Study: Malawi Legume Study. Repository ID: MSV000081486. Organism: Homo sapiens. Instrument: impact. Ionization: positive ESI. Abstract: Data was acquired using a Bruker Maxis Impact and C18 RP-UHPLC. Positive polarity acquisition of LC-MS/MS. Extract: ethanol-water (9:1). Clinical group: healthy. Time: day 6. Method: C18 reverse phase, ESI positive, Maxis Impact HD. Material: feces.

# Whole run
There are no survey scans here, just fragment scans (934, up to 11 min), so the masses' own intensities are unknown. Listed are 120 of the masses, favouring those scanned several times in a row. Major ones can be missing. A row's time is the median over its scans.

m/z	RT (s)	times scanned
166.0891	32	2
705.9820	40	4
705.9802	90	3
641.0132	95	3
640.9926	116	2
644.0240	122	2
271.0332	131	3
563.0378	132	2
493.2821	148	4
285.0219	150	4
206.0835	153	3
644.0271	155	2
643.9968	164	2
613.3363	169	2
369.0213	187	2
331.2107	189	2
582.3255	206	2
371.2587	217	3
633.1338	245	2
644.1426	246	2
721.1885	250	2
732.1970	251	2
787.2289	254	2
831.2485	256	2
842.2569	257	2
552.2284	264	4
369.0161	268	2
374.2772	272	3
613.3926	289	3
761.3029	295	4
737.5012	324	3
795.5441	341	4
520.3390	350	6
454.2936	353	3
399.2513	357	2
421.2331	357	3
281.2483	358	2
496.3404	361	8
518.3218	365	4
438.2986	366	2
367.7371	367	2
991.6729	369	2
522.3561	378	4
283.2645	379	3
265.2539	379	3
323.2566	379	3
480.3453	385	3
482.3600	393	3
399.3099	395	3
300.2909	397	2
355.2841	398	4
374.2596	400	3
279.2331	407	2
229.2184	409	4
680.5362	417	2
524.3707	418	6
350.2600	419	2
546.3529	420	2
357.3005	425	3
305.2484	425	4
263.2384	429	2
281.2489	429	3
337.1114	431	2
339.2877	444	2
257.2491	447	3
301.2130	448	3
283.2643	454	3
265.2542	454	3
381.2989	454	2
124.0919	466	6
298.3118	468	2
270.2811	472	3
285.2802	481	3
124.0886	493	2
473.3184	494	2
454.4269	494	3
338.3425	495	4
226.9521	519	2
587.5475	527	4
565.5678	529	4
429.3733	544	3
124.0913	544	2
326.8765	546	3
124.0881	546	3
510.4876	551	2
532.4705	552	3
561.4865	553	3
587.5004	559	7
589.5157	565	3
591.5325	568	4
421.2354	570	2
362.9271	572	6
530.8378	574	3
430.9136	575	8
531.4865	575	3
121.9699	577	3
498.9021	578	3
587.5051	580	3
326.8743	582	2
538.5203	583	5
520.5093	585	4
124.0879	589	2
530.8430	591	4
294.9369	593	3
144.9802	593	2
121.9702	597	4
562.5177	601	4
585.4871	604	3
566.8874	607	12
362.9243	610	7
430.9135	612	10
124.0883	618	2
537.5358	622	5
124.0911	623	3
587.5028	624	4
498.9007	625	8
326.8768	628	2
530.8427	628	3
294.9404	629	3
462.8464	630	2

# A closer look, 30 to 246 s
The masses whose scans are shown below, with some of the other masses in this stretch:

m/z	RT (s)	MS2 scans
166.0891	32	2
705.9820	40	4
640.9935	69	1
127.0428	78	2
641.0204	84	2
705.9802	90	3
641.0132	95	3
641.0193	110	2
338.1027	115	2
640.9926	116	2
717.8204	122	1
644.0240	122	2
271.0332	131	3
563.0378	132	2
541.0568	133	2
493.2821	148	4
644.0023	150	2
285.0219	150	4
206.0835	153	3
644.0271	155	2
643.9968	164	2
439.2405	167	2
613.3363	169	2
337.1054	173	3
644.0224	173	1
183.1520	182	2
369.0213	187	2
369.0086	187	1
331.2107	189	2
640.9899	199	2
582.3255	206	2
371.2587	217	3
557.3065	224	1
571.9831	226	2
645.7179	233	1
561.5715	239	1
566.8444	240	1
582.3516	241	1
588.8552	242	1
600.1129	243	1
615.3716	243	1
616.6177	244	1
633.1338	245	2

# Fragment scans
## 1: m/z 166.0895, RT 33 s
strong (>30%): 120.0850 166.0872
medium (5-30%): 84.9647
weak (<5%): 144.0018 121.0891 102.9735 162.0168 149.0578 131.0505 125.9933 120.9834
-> Tentative composition C6H16NO2S+. A better scan would help confirm this.
Peak formulas, by exact mass:
- 120.0850 = C5H14NS+ (loss of CH2O2)

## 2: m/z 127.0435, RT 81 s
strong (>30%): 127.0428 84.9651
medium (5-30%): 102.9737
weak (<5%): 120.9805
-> Likely inorganic or metal-containing ion.

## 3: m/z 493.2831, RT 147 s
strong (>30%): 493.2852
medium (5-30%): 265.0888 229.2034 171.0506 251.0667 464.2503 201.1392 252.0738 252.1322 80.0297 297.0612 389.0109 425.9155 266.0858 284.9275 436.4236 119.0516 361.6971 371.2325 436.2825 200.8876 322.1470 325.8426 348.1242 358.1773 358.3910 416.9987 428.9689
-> The ion is C28H37N4O4+. A better scan would help confirm this.

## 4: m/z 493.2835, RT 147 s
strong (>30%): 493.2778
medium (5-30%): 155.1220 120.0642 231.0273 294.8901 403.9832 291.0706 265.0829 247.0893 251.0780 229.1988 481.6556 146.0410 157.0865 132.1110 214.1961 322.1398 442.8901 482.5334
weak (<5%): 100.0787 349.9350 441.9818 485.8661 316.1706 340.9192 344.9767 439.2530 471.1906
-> The ion is C28H37N4O4+. A better scan would help confirm this.

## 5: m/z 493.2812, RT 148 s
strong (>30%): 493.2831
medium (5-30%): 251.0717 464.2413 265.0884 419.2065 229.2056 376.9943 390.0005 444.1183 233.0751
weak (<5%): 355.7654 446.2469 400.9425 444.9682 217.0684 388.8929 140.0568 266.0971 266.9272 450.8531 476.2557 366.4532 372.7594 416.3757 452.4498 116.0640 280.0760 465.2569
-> The ion is C28H37N4O4+. A better scan would help confirm this.

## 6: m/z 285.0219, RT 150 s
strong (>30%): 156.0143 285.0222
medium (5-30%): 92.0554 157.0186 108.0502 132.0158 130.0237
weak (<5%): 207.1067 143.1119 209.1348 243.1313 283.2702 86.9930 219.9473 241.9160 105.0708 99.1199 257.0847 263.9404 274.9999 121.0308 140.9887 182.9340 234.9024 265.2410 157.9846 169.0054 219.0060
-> The ion is C10H10ClN4O2S+. A better scan would help confirm this. Some main peaks are unassigned, so the spectrum may be mixed.

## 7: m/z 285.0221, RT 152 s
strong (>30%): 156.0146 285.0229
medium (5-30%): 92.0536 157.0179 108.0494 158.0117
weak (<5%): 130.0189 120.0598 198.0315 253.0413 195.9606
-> The ion is C10H10ClN4O2S+. A better scan would help confirm this. Some main peaks are unassigned, so the spectrum may be mixed.

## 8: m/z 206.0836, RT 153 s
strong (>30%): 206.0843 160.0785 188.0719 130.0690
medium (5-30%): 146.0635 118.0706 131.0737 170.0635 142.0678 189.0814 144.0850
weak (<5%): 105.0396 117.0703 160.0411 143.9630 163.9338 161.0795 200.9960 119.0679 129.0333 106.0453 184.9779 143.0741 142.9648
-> Tentative composition C8H16NO3S+. A better scan would help confirm this.
Peak formulas, by exact mass:
- 130.0690 = C6H12NS+ (loss of C2H4O3)
- 142.0678 = C7H12NS+ (loss of CH2O2 + H2O)
- 144.0850 = C7H14NS+ (loss of CH2O3)
- 146.0635 = C6H12NOS+ (loss of C2H4O2)
- 160.0785 = C7H14NOS+ (loss of CH2O2)
- 170.0635 = C8H12NOS+ (loss of 2 H2O)
- 206.0843 = precursor

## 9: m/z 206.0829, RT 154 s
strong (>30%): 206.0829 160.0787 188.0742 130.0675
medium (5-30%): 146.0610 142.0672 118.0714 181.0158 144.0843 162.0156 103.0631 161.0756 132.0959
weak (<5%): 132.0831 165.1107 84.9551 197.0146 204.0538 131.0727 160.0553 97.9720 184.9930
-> Tentative composition C11H12NO3+. A better scan would help confirm this.

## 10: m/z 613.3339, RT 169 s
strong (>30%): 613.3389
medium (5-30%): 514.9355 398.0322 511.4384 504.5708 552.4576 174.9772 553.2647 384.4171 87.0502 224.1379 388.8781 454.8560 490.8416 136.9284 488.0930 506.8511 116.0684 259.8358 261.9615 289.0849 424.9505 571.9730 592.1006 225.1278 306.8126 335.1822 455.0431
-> Tentative composition C33H50NaO9+. This ion alone may not settle the call.

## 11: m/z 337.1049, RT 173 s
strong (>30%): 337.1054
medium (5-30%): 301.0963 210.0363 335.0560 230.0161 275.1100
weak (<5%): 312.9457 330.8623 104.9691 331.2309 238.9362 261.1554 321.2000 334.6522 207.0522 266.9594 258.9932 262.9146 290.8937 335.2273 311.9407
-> Tentative composition C18H18NaO5+. This ion alone may not settle the call.

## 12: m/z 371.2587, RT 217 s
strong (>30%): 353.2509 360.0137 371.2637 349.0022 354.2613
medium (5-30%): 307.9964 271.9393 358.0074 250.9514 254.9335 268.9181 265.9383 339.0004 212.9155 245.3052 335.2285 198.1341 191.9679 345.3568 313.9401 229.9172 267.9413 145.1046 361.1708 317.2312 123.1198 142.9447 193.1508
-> Tentative composition C24H35O3+. Some main peaks are unassigned, so the spectrum may be mixed.

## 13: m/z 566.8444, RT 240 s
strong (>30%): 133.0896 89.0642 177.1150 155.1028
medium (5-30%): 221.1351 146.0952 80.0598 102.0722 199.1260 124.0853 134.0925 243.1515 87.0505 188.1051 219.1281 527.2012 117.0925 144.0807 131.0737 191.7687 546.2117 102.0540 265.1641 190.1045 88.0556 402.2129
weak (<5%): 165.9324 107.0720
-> Fragments with one fitting formula: 144.0807 C10H10N+, 102.0540 C4H8NO2+. Formula: undetermined. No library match.

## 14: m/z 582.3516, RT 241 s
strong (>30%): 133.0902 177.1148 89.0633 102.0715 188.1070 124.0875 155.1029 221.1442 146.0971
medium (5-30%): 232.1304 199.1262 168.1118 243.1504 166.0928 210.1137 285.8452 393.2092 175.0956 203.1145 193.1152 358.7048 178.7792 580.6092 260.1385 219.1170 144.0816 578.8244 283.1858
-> Fragments with one fitting formula: 146.0971 C10H12N+, 144.0816 C10H10N+. Formula: undetermined. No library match.

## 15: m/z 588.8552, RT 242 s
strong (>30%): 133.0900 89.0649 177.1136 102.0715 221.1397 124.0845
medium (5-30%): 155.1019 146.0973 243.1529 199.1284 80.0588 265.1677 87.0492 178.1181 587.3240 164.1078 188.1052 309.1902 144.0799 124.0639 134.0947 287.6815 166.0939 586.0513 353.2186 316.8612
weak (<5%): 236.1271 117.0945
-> Fragments with one fitting formula: 164.1078 C10H14NO+, 146.0973 C10H12N+. Formula: undetermined. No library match.

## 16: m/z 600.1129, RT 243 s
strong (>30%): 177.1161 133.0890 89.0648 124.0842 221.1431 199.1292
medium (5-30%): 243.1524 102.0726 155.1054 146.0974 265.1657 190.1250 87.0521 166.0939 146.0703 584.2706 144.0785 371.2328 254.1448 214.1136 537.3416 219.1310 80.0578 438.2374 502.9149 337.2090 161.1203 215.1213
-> Fragments with one fitting formula: 146.0974 C10H12N+. Formula: undetermined. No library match.

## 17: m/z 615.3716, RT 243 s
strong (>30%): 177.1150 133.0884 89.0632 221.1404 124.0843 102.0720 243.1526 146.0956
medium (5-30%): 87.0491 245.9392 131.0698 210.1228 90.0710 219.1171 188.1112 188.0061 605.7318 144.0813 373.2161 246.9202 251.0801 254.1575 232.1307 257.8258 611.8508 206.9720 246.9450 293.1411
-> The ion is C32H55O11+. A better scan would help confirm this. Some main peaks are unassigned, so the spectrum may be mixed.

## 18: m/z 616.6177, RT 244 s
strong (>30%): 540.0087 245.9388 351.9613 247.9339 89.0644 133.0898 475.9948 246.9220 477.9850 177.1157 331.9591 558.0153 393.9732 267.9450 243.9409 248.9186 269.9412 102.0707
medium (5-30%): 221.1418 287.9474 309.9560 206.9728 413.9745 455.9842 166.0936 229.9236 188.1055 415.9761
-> Likely inorganic or metal-containing ion.

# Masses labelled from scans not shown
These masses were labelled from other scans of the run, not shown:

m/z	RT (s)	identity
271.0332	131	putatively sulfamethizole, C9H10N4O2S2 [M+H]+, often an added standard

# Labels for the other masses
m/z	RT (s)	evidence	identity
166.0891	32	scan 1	tentatively C6H16NO2S+
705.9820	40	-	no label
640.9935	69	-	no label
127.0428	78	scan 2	probably an inorganic or metal-containing ion
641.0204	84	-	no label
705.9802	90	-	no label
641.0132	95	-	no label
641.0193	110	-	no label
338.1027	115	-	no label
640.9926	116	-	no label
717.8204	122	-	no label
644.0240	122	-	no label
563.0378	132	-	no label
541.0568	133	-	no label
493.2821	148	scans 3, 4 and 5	probably C28H37N4O4+
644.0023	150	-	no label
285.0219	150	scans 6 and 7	probably C10H10ClN4O2S+ (the spectrum may be mixed)
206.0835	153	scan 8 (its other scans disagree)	tentatively C8H16NO3S+
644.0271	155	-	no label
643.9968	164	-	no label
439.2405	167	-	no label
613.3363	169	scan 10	tentatively C33H50NaO9+
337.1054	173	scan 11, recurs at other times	tentatively C18H18NaO5+ (perhaps background, or a peak's tail)
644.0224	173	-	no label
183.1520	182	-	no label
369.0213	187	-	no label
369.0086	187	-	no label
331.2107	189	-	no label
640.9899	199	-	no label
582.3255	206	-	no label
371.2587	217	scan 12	tentatively C24H35O3+ (the spectrum may be mixed)
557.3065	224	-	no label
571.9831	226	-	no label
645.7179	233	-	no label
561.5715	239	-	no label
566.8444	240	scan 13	no label
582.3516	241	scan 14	no label
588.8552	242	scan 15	no label
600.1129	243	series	likely an ethoxylated polymer, one of a series 44.026 Da apart in neutral mass
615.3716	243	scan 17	probably C32H55O11+ (the spectrum may be mixed)
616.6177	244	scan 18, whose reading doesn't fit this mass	no label
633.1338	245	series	likely an ethoxylated polymer, one of a series 44.026 Da apart in neutral mass